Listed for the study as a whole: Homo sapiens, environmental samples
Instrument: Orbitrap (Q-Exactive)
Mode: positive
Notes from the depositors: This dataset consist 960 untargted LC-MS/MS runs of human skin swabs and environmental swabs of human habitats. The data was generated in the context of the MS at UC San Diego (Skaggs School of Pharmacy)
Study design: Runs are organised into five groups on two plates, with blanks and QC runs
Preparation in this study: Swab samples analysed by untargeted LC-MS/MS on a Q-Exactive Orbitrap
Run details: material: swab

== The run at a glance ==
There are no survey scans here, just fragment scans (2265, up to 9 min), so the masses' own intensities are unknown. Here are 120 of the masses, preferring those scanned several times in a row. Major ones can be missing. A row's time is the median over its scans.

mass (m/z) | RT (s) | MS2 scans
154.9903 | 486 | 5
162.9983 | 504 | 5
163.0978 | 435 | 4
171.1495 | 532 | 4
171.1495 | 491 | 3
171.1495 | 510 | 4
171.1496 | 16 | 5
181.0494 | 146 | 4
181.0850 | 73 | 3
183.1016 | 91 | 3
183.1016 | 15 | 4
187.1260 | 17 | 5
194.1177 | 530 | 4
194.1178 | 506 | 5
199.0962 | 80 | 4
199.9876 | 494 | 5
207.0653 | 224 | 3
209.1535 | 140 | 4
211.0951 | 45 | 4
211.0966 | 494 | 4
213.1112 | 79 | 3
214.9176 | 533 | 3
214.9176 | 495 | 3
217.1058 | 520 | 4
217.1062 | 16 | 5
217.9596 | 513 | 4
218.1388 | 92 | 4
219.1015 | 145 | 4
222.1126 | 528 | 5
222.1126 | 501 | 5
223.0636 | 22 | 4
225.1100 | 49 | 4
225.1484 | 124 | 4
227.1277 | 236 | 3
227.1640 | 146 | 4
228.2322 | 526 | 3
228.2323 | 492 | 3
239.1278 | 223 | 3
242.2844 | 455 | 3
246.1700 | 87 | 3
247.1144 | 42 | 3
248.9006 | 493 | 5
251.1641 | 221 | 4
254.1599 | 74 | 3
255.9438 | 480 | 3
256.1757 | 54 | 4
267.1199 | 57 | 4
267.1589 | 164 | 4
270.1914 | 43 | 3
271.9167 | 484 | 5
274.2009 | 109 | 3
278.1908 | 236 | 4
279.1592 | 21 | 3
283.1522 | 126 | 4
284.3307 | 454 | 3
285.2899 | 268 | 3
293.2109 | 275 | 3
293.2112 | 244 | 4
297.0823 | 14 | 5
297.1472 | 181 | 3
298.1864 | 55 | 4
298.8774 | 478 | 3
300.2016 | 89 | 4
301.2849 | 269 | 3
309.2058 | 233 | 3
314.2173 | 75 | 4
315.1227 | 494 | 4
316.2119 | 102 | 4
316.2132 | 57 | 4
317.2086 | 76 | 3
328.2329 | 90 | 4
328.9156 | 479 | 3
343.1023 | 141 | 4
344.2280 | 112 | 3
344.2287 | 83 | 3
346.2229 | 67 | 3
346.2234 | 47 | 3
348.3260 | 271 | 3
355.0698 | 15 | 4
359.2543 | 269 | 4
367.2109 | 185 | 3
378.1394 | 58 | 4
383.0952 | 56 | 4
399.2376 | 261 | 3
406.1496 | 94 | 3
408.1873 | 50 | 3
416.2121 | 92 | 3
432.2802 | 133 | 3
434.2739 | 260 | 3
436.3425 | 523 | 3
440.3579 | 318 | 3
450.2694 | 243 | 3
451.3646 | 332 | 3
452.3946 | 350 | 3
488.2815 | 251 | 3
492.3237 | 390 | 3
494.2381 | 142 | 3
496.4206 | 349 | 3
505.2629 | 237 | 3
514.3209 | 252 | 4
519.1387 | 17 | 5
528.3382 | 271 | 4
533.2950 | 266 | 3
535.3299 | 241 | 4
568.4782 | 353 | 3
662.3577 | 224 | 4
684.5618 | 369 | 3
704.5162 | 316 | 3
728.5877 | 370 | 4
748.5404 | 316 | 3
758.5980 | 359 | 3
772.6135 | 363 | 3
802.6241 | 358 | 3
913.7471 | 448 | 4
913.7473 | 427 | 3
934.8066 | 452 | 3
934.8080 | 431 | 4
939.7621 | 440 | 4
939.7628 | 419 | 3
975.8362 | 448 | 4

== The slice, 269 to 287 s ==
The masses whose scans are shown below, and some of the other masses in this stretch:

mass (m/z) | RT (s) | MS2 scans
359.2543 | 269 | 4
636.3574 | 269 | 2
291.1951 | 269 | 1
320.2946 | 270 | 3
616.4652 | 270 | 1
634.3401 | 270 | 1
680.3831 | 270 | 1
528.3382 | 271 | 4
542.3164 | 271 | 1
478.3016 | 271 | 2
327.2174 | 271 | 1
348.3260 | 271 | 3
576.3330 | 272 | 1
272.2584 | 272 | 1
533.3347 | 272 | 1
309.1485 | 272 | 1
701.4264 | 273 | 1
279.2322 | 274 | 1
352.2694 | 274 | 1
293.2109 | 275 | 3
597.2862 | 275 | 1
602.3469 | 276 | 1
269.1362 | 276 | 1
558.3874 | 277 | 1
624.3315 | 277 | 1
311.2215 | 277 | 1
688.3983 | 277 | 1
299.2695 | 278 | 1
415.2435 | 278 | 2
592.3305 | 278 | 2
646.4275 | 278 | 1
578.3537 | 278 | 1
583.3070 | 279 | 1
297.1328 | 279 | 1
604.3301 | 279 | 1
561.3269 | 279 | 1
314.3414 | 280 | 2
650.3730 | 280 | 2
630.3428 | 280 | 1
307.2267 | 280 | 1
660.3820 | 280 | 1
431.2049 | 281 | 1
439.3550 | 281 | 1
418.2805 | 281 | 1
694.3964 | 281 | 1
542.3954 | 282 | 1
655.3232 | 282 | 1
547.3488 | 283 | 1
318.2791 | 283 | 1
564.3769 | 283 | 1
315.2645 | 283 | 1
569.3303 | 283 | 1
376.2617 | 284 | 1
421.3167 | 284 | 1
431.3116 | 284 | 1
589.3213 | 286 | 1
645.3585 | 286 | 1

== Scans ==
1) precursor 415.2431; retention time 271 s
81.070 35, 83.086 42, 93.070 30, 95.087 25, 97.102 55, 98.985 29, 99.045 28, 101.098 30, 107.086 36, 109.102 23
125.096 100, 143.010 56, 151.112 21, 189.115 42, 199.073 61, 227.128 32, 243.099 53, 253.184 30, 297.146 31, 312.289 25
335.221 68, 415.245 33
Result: [M+H]+ of C18H39O8P; probably bis(2-butoxyethyl) 2-(3-hydroxybutoxy)ethyl phosphate, CCCCOCCOP(=O)(OCCOCCCC)OCCOCCC(C)O or a near isomer.
Candidates for C18H39O8P [M+H]+, with the chance of each: bis(2-butoxyethyl) 2-(3-hydroxybutoxy)ethyl phosphate, CCCCOCCOP(=O)(OCCOCCCC)OCCOCCC(C)O: 18% | bis(2-butoxyethyl) 2-(4-hydroxybutoxy)ethyl phosphate, CCCCOCCOP(=O)(OCCOCCCC)OCCOCCCCO: 11% | other: 71%

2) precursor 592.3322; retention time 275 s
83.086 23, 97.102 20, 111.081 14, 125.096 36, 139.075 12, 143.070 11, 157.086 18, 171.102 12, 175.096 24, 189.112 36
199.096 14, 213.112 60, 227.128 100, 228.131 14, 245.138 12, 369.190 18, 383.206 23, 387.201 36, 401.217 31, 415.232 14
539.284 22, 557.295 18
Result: Precursor loses H2O + NH3 to 557.295. Ion formula probably C28H50NO12+.

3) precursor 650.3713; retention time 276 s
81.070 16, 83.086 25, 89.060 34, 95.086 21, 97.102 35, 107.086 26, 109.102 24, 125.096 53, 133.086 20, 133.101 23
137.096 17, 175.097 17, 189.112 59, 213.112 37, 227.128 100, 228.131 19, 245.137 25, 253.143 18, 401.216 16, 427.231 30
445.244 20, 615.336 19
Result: Precursor loses H2O + NH3 to 615.336. Ion formula probably C31H56NO13+. This scan alone may not settle the call.

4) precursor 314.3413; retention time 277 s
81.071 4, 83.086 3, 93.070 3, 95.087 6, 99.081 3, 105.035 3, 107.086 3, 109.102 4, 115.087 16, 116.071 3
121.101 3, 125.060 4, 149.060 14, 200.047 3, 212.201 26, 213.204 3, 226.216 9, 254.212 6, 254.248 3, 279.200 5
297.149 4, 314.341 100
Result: Ion formula C20H44NO+; adduct and structure open. This scan alone may not settle the call.

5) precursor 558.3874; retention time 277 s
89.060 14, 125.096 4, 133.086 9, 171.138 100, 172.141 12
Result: Ion formula probably C26H56NO11+. This scan alone may not settle the call.
Candidates for C26H52O11 [M+NH4]+, with the chance of each: CCCCCCCC(=O)OCCOCCOCCOCCOCCOCCOCCOCCOCCO: 46% | CCCCC(CC)C(=O)OCCOCCOCCOCCOCCOCCOCCOCCOCCO: 3% | other: 51%

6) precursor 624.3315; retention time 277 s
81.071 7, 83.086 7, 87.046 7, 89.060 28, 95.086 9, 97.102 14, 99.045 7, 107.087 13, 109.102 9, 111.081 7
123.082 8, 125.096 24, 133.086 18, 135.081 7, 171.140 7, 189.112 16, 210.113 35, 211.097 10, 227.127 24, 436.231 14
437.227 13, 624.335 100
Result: Likely formula C30H51NO11 ([M+Na]+, ion C30H51NNaO11+). This scan alone may not settle the call.

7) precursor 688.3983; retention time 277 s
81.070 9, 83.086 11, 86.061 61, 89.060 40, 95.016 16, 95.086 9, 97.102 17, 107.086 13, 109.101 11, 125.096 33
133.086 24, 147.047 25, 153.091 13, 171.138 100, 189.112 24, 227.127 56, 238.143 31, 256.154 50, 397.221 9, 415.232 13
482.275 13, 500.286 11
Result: Small ions: 107.086 C8H11+, 97.102 C7H13+, 89.060 C4H9O2+, 86.061 C4H8NO+, 83.086 C6H11+. Possible markers: 89.060 (polyethylene glycol unit). Formula: undetermined. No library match.

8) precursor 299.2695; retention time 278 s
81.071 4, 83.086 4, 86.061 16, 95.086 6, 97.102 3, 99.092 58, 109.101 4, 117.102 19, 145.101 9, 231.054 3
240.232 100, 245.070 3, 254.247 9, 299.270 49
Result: Ion formula probably C17H35N2O2+. This scan alone may not settle the call.

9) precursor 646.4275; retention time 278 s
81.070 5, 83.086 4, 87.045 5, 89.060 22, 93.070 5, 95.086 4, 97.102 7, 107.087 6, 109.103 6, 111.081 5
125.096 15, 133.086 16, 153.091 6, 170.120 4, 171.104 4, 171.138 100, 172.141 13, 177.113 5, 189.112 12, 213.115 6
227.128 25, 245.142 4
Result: Small ions: 97.102 C7H13+, 93.070 C7H9+, 89.060 C4H9O2+, 81.070 C6H9+. Possible markers: 89.060 (polyethylene glycol unit). Formula: undetermined. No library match.

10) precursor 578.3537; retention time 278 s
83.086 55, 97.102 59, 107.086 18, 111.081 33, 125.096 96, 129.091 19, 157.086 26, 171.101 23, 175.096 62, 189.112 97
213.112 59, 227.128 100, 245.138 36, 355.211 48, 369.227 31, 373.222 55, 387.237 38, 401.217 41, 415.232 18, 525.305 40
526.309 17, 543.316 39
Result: Precursor loses H2O + NH3 to 543.316. Ion formula probably C28H52NO11+.

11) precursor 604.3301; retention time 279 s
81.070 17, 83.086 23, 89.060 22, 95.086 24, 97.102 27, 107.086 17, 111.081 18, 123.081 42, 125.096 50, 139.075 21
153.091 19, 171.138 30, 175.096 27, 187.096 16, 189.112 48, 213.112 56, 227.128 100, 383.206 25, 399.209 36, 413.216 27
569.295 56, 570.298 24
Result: Precursor loses H2O + NH3 to 569.295. Small ions: 125.096 C8H13O+, 123.081 C8H11O+, 97.102 C7H13+, 95.086 C7H11+, 83.086 C6H11+. Candidate ion formulas, none certain: C29H50NO12+ 0.18; C33H50NO7S+ 0.10. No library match.

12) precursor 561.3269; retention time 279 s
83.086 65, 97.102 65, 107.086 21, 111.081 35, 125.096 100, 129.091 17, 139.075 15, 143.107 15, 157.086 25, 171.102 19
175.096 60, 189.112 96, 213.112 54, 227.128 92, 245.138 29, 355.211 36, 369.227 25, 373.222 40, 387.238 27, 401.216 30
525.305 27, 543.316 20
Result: Precursor loses H2O to 543.316, 2 H2O to 525.305. Ion formula probably C28H49O11+.

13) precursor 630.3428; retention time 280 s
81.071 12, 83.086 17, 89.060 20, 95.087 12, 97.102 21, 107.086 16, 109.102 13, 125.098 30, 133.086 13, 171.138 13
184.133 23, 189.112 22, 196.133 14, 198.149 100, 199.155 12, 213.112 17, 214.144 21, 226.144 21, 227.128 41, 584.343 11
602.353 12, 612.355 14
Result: Small ions: 109.102 C8H13+, 107.086 C8H11+, 97.102 C7H13+, 89.060 C4H9O2+, 83.086 C6H11+. Possible markers: 89.060 (polyethylene glycol unit). Formula: undetermined. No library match.

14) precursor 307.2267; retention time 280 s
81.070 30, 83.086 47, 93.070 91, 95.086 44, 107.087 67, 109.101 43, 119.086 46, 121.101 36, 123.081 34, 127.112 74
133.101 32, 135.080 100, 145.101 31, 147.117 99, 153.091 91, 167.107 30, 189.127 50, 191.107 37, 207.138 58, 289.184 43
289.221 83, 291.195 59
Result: Likely formula C19H30O3 ([M+H]+, ion C19H31O3+).

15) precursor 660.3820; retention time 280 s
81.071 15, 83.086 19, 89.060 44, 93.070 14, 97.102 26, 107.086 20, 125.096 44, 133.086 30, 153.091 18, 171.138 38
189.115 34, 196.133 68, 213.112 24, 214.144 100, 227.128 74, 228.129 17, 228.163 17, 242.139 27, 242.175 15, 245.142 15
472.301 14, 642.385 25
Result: Small ions: 107.086 C8H11+, 97.102 C7H13+, 93.070 C7H9+, 89.060 C4H9O2+, 83.086 C6H11+. Possible markers: 89.060 (polyethylene glycol unit). Formula: undetermined. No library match.

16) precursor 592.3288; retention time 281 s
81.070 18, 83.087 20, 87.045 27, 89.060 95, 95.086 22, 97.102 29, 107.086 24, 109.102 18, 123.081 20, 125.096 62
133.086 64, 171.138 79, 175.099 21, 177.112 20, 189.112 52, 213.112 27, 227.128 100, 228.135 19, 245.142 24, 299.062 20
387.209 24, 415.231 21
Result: Small ions: 107.086 C8H11+, 97.102 C7H13+, 95.086 C7H11+, 89.060 C4H9O2+, 87.045 C4H7O2+. Possible markers: 89.060 (polyethylene glycol unit). Formula: undetermined. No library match.

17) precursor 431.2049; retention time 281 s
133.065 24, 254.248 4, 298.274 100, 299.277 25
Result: Ion formula probably C24H31O7+. This scan alone may not settle the call. Some main peaks are unassigned, so the spectrum may be mixed.

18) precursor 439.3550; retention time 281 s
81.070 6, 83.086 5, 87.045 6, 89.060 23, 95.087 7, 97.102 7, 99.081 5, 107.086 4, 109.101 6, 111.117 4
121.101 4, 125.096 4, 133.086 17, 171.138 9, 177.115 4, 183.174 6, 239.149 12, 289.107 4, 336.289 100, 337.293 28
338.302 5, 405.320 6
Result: Small ions: 109.101 C8H13+, 97.102 C7H13+, 89.060 C4H9O2+, 87.045 C4H7O2+, 81.070 C6H9+. Possible markers: 89.060 (polyethylene glycol unit). Formula: undetermined. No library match.

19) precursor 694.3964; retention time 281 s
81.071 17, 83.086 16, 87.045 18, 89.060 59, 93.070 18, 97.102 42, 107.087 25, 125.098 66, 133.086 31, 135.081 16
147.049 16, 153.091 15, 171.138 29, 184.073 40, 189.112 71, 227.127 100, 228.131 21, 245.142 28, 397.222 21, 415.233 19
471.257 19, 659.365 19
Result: Small ions: 97.102 C7H13+, 93.070 C7H9+, 89.060 C4H9O2+, 87.045 C4H7O2+, 83.086 C6H11+. Possible markers: 89.060 (polyethylene glycol unit). Formula: undetermined. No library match.

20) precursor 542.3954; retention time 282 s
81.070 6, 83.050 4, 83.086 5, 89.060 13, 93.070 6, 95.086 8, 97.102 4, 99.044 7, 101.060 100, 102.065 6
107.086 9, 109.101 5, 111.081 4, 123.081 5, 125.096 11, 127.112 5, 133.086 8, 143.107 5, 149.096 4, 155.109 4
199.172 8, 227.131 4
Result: Small ions: 107.086 C8H11+, 101.060 C5H9O2+, 99.044 C5H7O2+, 95.086 C7H11+, 89.060 C4H9O2+. Candidate ion formulas, none certain: C32H52N3O4+ 0.20. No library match.

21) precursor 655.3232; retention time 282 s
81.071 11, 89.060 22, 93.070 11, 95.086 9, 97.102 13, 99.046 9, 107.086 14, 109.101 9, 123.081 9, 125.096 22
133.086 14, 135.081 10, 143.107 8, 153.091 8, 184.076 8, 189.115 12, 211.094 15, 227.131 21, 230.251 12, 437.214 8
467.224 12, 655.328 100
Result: Small ions: 107.086 C8H11+, 97.102 C7H13+, 95.086 C7H11+, 93.070 C7H9+, 89.060 C4H9O2+. Possible markers: 89.060 (polyethylene glycol unit). Formula: undetermined. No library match.

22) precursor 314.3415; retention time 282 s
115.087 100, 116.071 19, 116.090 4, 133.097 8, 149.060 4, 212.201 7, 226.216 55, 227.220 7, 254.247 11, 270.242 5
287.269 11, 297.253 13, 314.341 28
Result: Ion formula C20H44NO+; adduct and structure open. This scan alone may not settle the call. Some main peaks are unassigned, so the spectrum may be mixed.

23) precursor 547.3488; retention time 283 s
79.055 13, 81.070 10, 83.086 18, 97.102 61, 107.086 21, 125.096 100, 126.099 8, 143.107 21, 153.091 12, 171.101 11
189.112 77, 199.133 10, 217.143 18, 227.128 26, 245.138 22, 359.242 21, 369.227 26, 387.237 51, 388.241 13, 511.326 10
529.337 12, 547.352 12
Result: Precursor loses H2O to 529.337. Likely formula C28H50O10 ([M+H]+, ion C28H51O10+).

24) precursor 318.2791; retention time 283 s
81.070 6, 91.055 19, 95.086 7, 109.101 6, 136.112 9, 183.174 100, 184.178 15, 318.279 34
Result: Likely formula C21H36NO ([M]+, ion C21H36NO+).
Candidates for C21H36NO [M]+, with the chance of each: CCCCCCCCC(=O)CCC[N+](C)(C)Cc1ccccc1 (in silico): 13% | other: 87%

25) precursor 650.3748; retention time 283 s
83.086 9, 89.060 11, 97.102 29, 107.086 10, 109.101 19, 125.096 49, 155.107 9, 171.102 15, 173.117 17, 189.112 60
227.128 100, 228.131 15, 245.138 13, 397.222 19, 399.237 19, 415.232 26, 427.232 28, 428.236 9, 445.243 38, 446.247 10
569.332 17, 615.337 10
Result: Precursor loses H2O + NH3 to 615.337. Ion formula probably C31H56NO13+.

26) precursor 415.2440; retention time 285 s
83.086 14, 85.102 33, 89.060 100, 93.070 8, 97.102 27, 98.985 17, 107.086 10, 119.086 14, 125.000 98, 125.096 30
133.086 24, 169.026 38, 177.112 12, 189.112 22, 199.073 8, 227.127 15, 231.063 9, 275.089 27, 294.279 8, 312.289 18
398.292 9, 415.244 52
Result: [M+H]+ of C18H39O8P; a weak lead is CCCCCCCCCCOCCOCCOCCOCCOP(=O)(O)O or something close to it.

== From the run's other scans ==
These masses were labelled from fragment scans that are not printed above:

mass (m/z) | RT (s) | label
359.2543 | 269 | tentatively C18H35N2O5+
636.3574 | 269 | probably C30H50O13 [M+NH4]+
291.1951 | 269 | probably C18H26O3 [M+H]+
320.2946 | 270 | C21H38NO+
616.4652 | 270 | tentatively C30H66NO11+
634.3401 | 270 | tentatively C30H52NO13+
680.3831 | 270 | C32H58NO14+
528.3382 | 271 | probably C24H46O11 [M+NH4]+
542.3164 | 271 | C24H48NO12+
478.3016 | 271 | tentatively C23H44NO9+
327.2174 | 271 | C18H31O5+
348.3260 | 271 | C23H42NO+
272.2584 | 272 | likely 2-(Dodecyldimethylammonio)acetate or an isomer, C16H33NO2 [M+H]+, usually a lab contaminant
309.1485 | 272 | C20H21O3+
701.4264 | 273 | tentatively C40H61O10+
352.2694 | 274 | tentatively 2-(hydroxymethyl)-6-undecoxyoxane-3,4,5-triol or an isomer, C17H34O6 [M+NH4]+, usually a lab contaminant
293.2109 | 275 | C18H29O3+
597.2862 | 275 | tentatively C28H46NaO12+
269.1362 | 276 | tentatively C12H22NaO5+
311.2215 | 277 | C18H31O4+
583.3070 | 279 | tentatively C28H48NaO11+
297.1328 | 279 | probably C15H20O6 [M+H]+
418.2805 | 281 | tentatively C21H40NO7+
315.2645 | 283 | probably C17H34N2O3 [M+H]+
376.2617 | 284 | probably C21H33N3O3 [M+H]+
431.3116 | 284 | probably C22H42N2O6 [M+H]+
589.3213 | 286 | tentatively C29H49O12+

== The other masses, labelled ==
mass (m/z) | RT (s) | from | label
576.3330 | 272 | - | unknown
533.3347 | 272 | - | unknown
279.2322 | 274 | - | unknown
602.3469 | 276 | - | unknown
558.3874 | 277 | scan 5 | tentatively C26H56NO11+
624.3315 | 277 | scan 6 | probably C30H51NO11 [M+Na]+
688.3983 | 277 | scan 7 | unknown
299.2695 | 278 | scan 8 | tentatively C17H35N2O2+
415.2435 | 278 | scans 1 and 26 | likely bis(2-butoxyethyl) 2-(3-hydroxybutoxy)ethyl phosphate or an isomer, C18H39O8P [M+H]+, usually a lab contaminant
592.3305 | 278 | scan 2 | tentatively C28H50NO12+
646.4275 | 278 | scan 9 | unknown
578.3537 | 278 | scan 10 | tentatively C28H52NO11+
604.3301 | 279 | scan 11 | unknown
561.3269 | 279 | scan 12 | tentatively C28H49O11+
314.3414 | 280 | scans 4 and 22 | probably C20H44NO+
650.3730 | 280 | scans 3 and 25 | tentatively C31H56NO13+
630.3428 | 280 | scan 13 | unknown
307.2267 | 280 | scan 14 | probably C19H30O3 [M+H]+
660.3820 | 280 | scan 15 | unknown
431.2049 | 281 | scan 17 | tentatively C24H31O7+ (the spectrum may be mixed)
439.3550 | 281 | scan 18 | unknown
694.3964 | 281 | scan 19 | unknown
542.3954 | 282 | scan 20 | unknown
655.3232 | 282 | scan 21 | unknown
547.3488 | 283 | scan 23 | probably C28H50O10 [M+H]+
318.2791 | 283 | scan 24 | probably C21H36NO [M]+
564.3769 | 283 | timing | probably [M+NH4]+ of the molecule that gives 547.3488 (C28H50O10)
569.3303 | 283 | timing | probably [M+Na]+ of the molecule that gives 547.3488 (C28H50O10)
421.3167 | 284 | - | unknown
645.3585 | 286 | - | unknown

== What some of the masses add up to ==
- At 283 s, 3 masses probably come from one molecule, C28H50O10: 547.3488 [M+H]+, 569.3303 [M+Na]+ and 564.3769 [M+NH4]+.